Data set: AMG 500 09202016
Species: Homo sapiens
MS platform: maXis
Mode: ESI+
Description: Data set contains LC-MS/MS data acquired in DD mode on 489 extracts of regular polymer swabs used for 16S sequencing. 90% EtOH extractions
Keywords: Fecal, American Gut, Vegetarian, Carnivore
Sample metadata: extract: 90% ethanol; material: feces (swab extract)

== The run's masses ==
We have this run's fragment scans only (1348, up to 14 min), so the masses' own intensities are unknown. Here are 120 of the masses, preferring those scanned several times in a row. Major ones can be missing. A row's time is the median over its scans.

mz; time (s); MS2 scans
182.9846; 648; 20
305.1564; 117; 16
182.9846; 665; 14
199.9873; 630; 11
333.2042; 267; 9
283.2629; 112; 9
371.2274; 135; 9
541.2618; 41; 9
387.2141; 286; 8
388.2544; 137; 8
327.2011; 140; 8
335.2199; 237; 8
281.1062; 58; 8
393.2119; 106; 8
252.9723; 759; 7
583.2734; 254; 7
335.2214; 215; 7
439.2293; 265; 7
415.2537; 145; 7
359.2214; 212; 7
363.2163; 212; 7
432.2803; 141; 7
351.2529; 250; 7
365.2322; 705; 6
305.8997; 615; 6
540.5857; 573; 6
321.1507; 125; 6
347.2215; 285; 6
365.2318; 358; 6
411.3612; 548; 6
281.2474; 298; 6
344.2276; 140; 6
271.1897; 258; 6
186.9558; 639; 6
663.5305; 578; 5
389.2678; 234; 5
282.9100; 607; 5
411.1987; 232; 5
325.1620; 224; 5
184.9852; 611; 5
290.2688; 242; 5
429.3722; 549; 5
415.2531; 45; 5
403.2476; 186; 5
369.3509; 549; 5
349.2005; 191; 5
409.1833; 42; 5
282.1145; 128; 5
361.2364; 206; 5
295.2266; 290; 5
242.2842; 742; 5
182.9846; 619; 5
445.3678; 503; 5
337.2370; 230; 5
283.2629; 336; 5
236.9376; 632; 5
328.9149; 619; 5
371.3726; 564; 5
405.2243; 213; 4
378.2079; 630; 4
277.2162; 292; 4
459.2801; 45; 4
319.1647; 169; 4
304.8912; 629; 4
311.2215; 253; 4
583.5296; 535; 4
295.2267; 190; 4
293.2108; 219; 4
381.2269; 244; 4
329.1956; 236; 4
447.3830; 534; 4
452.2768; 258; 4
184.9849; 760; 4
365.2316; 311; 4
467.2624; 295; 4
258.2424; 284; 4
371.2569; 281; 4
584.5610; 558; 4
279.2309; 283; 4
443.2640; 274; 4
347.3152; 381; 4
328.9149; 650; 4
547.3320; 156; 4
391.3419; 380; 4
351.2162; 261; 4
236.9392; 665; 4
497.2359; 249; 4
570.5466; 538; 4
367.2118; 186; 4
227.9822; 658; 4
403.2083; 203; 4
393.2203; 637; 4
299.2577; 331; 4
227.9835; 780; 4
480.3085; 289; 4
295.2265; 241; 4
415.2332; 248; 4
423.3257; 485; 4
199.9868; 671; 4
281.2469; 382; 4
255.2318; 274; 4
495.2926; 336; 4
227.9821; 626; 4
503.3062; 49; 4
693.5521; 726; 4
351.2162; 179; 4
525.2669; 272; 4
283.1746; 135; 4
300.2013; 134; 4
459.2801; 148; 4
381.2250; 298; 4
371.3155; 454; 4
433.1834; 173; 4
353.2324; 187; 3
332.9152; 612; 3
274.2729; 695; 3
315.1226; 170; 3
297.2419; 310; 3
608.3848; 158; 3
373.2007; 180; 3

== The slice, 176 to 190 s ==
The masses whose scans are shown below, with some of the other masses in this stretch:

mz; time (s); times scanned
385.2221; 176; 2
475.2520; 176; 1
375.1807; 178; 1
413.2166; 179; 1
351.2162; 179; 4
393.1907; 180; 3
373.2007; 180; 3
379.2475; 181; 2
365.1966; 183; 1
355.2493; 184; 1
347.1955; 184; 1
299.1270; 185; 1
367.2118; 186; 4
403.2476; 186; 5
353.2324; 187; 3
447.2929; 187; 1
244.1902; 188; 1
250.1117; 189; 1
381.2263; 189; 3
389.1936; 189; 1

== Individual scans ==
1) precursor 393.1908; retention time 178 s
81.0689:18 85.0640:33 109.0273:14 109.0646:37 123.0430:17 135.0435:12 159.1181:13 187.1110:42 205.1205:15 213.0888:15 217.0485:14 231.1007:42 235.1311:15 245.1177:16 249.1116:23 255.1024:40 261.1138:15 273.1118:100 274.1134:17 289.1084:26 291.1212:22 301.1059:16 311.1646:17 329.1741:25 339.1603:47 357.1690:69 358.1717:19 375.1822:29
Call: Ion C21H29O7+, likely [M+H]+ of C21H28O7; structure open.
Peak assignments:
  357.1690 = C21H25O5+ loss of 2 H2O
  329.1741 = C20H25O4+ loss of CH2O2 + H2O
  291.1212 = C16H19O5+ loss of C5H10O2
  273.1118 = C16H17O4+ loss of C5H12O3
  249.1116 = C14H17O4+ loss of C7H12O3
  235.1311 = C14H19O3+ loss of C7H10O4
  231.1007 = C14H15O3+ loss of C7H14O4
  217.0485 = C12H9O4+ loss of C9H20O3
  213.0888 = C14H13O2+ loss of C7H16O5
  205.1205 = C13H17O2+ loss of C8H12O5
  187.1110 = C13H15O+
  135.0435 = C8H7O2+
  123.0430 = C7H7O2+
  109.0646 = C7H9O+
  109.0273 = C6H5O2+
  85.0640 = C5H9O+
  81.0689 = C6H9+

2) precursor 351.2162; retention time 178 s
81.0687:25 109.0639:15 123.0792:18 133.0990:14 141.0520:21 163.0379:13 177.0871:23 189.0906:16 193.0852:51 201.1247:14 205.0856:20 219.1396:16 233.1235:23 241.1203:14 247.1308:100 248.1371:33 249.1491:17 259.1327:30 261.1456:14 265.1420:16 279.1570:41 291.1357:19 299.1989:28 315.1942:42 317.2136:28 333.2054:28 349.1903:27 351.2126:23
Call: Ion C20H31O5+, likely [M+H]+ of C20H30O5; structure open.
Peak assignments:
  351.2126 = C20H31O5+ precursor
  333.2054 = C20H29O4+ loss of H2O
  315.1942 = C20H27O3+ loss of 2 H2O
  279.1570 = C16H23O4+ loss of C4H8O
  265.1420 = C15H21O4+ loss of C5H10O
  261.1456 = C16H21O3+ loss of C4H10O2
  247.1308 = C15H19O3+ loss of C5H12O2
  205.0856 = C12H13O3+ loss of C8H18O2
  201.1247 = C14H17O+ loss of C6H14O4
  193.0852 = C11H13O3+ loss of C9H18O2
  189.0906 = C12H13O2+ loss of C8H18O3
  163.0379 = C9H7O3+ loss of C11H24O2
  123.0792 = C8H11O+
  109.0639 = C7H9O+
  81.0687 = C6H9+

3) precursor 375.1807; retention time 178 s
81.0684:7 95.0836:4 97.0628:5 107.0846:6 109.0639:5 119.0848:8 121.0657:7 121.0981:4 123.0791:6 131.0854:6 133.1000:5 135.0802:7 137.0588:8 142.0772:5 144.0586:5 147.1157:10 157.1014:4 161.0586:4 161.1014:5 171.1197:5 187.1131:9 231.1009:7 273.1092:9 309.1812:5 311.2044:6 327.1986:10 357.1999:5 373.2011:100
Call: Tentative composition C21H27O6+. A better scan would help confirm this. Some main peaks are unassigned, so the spectrum may be mixed.

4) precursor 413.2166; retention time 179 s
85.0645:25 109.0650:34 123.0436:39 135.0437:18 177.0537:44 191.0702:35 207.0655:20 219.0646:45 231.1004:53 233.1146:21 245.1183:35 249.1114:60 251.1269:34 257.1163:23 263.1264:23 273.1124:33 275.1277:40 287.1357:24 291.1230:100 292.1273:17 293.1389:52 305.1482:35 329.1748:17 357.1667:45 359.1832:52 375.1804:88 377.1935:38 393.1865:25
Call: Tentative composition C22H29N4O4+. A better scan would help confirm this.
Peak assignments:
  377.1935 = C22H25N4O2+ loss of 2 H2O
  359.1832 = C22H23N4O+ loss of 3 H2O
  329.1748 = C21H21N4+
  305.1482 = C16H21N2O4+ loss of C6H8N2
  293.1389 = C17H17N4O+ loss of C5H12O3
  291.1230 = C19H17NO2+•
  287.1357 = C16H19N2O3+ loss of C6H10N2O
  275.1277 = C16H19O4+ loss of C6H10N4
  273.1124 = C19H15NO+•
  257.1163 = C16H17O3+ loss of C6H12N4O
  245.1183 = C18H15N+•
  231.1004 = C14H15O3+ loss of C8H14N4O
  207.0655 = C12H7N4+
  191.0702 = C11H11O3+
  177.0537 = C10H9O3+
  135.0437 = C8H7O2+
  123.0436 = C7H7O2+
  109.0650 = C7H9O+
  85.0645 = C5H9O+

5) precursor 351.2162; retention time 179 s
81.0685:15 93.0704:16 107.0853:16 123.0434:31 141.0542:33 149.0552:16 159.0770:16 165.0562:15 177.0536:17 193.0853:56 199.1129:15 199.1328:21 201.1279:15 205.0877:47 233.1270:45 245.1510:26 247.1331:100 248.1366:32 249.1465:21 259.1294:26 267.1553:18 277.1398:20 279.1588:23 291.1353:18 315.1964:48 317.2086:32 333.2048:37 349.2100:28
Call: Ion C20H31O5+, likely [M+H]+ of C20H30O5; structure open.

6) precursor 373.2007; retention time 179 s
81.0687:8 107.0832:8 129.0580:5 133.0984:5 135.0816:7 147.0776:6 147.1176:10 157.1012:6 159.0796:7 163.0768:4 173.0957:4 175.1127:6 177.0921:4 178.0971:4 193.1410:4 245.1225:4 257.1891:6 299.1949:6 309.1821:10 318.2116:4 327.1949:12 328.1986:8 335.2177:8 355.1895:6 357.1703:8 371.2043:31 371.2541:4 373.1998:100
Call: Comes out with scan 2, and the two masses fit one molecule, C20H30O5, as [M+H]+ there and [M+Na]+ here. Going by this scan only: Ion C22H29O5+, likely [M+H]+ of C22H28O5; structure open.

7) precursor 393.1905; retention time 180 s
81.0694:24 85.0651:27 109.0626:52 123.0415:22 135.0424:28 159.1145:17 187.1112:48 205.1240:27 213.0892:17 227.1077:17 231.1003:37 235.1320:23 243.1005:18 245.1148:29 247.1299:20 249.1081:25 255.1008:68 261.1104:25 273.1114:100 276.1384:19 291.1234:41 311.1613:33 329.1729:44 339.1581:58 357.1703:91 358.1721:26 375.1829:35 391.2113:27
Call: Ion C21H29O7+, likely [M+H]+ of C21H28O7; structure open.
Peak assignments:
  339.1581 = C21H23O4+ loss of 3 H2O
  329.1729 = C20H25O4+ loss of CH2O2 + H2O
  311.1613 = C20H23O3+
  273.1114 = C16H17O4+ loss of C5H12O3
  261.1104 = C15H17O4+ loss of C6H12O3
  247.1299 = C15H19O3+ loss of C6H10O4
  245.1148 = C15H17O3+ loss of C6H12O4
  243.1005 = C15H15O3+ loss of C6H14O4
  235.1320 = C14H19O3+ loss of C7H10O4
  231.1003 = C14H15O3+ loss of C7H14O4
  213.0892 = C14H13O2+ loss of C7H16O5
  187.1112 = C13H15O+
  135.0424 = C8H7O2+
  85.0651 = C5H9O+
  81.0694 = C6H9+

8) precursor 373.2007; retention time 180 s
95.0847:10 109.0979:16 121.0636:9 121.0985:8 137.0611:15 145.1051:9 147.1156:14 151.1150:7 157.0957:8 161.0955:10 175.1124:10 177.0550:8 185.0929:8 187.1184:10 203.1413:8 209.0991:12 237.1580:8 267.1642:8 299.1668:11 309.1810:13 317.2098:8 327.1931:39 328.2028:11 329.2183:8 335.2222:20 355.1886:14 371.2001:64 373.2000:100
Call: Comes out with scan 2, and the two masses fit one molecule, C20H30O5, as [M+H]+ there and [M+Na]+ here. From this scan alone: Ion C22H29O5+, likely [M+H]+ of C22H28O5; structure open.

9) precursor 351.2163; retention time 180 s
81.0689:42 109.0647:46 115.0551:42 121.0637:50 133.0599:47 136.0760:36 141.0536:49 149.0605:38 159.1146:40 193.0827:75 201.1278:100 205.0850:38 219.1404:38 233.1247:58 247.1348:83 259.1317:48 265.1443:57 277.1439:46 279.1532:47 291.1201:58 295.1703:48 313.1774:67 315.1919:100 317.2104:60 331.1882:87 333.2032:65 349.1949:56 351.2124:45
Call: Composition C20H31O5+; not identified further. A better scan would help confirm this.

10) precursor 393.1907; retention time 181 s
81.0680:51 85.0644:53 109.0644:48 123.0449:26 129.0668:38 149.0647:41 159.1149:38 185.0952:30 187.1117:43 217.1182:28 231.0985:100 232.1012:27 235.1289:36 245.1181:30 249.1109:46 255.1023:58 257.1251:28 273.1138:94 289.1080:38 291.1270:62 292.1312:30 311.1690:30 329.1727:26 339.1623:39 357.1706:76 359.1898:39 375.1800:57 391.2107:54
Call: Ion C21H29O7+, likely [M+H]+ of C21H28O7; structure open.

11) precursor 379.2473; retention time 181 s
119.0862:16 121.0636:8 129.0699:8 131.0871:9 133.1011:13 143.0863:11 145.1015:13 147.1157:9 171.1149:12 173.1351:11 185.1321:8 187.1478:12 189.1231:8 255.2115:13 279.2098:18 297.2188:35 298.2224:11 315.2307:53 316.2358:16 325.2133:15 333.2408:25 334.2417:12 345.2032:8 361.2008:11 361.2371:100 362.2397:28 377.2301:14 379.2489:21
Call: Ion C22H35O5+, likely [M+H]+ of C22H34O5; structure open.
Peak assignments:
  379.2489 = C22H35O5+ precursor
  361.2371 = C22H33O4+ loss of H2O
  345.2032 = C21H29O4+
  333.2408 = C21H33O3+ loss of CH2O2
  325.2133 = C22H29O2+ loss of 3 H2O
  315.2307 = C21H31O2+ loss of CH2O2 + H2O
  297.2188 = C21H29O+
  279.2098 = C21H27+
  187.1478 = C14H19+ loss of C8H16O5
  185.1321 = C14H17+ loss of C8H18O5
  171.1149 = C13H15+
  147.1157 = C11H15+
  133.1011 = C10H13+
  129.0699 = C10H9+
  121.0636 = C8H9O+

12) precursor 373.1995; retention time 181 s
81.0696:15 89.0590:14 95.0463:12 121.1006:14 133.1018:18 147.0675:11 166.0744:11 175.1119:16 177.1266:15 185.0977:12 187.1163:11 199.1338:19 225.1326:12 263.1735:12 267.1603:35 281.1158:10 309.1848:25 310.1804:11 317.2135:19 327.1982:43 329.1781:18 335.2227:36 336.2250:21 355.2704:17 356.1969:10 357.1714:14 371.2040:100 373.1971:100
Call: Appears at about the same time as scan 2, and together they fit one molecule, C20H30O5, as [M+H]+ there and [M+Na]+ here. That would make the ion C20H30NaO5+.

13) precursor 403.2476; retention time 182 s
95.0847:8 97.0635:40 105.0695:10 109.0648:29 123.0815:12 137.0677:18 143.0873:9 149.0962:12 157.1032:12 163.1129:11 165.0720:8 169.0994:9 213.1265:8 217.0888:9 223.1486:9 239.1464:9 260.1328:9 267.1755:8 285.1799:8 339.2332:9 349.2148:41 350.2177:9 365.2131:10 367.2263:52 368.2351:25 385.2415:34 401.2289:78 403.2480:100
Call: Composition C24H35O5+; not identified further.

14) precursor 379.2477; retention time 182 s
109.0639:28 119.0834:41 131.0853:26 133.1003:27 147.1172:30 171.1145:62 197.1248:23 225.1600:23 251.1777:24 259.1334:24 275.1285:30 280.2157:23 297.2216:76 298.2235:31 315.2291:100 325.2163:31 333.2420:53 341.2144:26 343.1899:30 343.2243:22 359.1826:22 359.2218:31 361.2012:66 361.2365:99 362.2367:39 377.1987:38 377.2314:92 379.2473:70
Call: Composition C22H35O5+; not identified further.

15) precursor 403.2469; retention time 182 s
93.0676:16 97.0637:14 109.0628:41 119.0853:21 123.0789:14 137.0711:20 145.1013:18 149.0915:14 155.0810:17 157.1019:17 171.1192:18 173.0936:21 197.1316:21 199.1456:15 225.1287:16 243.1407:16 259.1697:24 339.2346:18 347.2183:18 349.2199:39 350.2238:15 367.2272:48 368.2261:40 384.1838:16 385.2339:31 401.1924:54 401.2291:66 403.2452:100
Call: Composition C24H35O5+; not identified further. A better scan would help confirm this.

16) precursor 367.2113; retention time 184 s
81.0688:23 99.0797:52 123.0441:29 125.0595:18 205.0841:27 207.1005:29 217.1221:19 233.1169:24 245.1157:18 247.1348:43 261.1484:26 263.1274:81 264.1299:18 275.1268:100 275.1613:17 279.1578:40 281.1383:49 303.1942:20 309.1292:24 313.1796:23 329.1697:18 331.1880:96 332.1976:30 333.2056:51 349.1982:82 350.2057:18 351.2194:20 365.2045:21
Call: Ion C20H31O6+, likely [M+H]+ of C20H30O6; structure open.
Peak assignments:
  350.2057 = C20H30O5+•
  349.1982 = C20H29O5+ loss of H2O
  332.1976 = C20H28O4+•
  331.1880 = C20H27O4+ loss of 2 H2O
  313.1796 = C20H25O3+ loss of 3 H2O
  309.1292 = C16H21O6+ loss of C4H10
  303.1942 = C19H27O3+ loss of CH2O2 + H2O
  281.1383 = C15H21O5+ loss of C5H10O
  279.1578 = C16H23O4+ loss of C4H8O2
  275.1613 = C17H23O3+ loss of C3H8O3
  263.1274 = C15H19O4+ loss of C5H12O2
  261.1484 = C16H21O3+ loss of C4H10O3
  233.1169 = C14H17O3+ loss of C6H14O3
  217.1221 = C14H17O2+ loss of C6H14O4
  207.1005 = C12H15O3+ loss of C8H16O3
  205.0841 = C12H13O3+ loss of C8H18O3
  125.0595 = C7H9O2+
  123.0441 = C7H7O2+
  99.0797 = C6H11O+
  81.0688 = C6H9+

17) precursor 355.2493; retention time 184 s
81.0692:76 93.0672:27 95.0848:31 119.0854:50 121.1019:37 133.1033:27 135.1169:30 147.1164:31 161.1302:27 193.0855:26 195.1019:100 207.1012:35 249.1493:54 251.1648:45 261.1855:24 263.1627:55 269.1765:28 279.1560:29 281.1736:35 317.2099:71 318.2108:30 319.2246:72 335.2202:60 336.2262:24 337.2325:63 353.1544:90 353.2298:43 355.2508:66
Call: Small ions: 147.1164 C11H15+, 135.1169 C10H15+, 119.0854 C9H11+, 95.0848 C7H11+, 81.0692 C6H9+. Formula: undetermined. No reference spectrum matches.

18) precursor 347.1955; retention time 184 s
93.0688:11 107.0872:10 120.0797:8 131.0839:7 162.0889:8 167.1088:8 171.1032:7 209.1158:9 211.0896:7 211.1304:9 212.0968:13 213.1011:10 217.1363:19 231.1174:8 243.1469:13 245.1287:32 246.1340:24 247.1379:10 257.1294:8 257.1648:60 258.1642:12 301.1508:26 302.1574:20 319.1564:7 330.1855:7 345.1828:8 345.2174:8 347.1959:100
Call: Losses from the precursor: C2H6O to 301.1508. Small ions: 131.0839 C10H11+, 120.0797 C8H10N+, 93.0688 C7H9+. Formula: undetermined. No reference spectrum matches.

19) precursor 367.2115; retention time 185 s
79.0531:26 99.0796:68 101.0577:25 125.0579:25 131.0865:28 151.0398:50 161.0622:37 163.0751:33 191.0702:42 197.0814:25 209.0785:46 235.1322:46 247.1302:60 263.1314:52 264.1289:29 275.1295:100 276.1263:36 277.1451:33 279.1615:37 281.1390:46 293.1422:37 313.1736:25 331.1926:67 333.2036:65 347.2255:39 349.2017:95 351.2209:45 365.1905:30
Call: Small ions: 79.0531 C6H7+. Formula candidates: C21H27N4O2+, score 0.22. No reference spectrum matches.

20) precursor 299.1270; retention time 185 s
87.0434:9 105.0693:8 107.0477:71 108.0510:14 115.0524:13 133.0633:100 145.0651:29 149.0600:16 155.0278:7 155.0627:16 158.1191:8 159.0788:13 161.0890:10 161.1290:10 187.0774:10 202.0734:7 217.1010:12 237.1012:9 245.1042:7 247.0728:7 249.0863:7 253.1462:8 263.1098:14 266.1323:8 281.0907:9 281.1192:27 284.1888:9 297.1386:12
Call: Tentatively Enterolactone, O=C1OCC(Cc2cccc(O)c2)C1Cc1cccc(O)c1 or a related isomer (C18H18O4, [M+H]+).
Structure candidates for C18H18O4 [M+H]+, most likely first:
  Enterolactone, O=C1OCC(Cc2cccc(O)c2)C1Cc1cccc(O)c1 0.26
  3,4-bis[(4-hydroxyphenyl)methyl]oxolan-2-one, O=C1OCC(Cc2ccc(O)cc2)C1Cc1ccc(O)cc1 0.05
  not listed 0.69
Peak assignments:
  247.0728 = C17H11O2+
  217.1010 = C17H13+
  159.0788 = C11H11O+ loss of C7H8O3
  133.0633 = C9H9O+ loss of C9H10O3
  115.0524 = C9H7+ loss of C9H12O4
  107.0477 = C7H7O+ loss of C11H12O3
  105.0693 = C8H9+ loss of C10H10O4
  87.0434 = C4H7O2+

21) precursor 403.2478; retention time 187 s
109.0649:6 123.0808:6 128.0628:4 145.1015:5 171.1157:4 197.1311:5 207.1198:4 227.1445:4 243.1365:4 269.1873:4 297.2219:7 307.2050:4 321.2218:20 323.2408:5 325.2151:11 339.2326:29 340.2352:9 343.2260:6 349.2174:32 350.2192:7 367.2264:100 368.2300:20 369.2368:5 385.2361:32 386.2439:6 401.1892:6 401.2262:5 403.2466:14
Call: Ion C24H35O5+, likely [M+H]+ of C24H34O5; structure open.
Peak assignments:
  403.2466 = C24H35O5+ precursor
  385.2361 = C24H33O4+ loss of H2O
  367.2264 = C24H31O3+ loss of 2 H2O
  343.2260 = C22H31O3+ loss of C2H4O2
  325.2151 = C22H29O2+ loss of C2H6O3
  307.2050 = C22H27O+
  269.1873 = C19H25O+ loss of C5H10O4
  243.1365 = C16H19O2+ loss of C8H16O3
  197.1311 = C15H17+
  171.1157 = C13H15+
  109.0649 = C7H9O+

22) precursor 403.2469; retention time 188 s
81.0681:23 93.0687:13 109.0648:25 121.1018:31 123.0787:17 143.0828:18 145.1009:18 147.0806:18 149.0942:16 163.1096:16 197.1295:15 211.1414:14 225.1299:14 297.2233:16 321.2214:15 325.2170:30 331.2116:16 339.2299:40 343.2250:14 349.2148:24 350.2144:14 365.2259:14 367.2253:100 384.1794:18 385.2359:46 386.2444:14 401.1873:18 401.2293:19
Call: Ion C24H35O5+, likely [M+H]+ of C24H34O5; structure open.
Structure candidates for C24H34O5 [M+H]+, most likely first:
  Dehydrocholic acid, CC(CCC(=O)O)C1CCC2C3C(=O)CC4CC(=O)CCC4(C)C3CC(=O)C12C 0.17
  CC(CCC(=O)O)C1CCC2C3CC(=O)C4CC(=O)CCC4(C)C3CC(=O)C12C 0.08
  Lucidone A, CC(=O)C1CC(=O)C2(C)C3=C(C(=O)CC12C)C1(C)CCC(O)C(C)(C)C1CC3O 0.07
  not listed 0.68
Peak assignments:
  386.2444 = C24H34O4+•
  385.2359 = C24H33O4+ loss of H2O
  367.2253 = C24H31O3+ loss of 2 H2O
  349.2148 = C24H29O2+ loss of 3 H2O
  343.2250 = C22H31O3+ loss of C2H4O2
  339.2299 = C23H31O2+ loss of CH2O2 + H2O
  163.1096 = C11H15O+
  149.0942 = C10H13O+
  145.1009 = C11H13+
  123.0787 = C8H11O+
  109.0648 = C7H9O+
  93.0687 = C7H9+

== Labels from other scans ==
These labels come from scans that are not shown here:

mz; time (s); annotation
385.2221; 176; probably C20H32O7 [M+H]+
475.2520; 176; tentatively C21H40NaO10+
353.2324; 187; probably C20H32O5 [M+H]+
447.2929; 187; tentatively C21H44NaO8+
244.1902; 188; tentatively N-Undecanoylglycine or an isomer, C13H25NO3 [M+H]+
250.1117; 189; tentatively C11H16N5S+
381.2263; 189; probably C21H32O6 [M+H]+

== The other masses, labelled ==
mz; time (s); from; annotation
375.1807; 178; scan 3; tentatively C21H27O6+ (the spectrum may be mixed)
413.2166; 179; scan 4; tentatively C22H29N4O4+
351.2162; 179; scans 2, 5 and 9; probably C20H30O5 [M+H]+
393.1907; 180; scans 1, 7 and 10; probably C21H28O7 [M+H]+
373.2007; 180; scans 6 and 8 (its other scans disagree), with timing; probably C22H28O5 [M+H]+, though it may just be [M+Na]+ of the molecule that gives 351.2162 (C20H30O5)
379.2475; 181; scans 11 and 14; probably C22H34O5 [M+H]+
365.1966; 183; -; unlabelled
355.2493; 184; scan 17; unlabelled
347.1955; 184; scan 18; unlabelled
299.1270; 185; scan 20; tentatively Enterolactone or an isomer, C18H18O4 [M+H]+
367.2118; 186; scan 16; probably C20H30O6 [M+H]+
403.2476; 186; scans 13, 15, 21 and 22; probably C24H34O5 [M+H]+
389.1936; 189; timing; probably [M+Na]+ of the molecule that gives 367.2118 (C20H30O6)

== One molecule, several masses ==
- At 186 s, 2 masses probably come from one molecule, C20H30O6: 367.2118 [M+H]+ and 389.1936 [M+Na]+.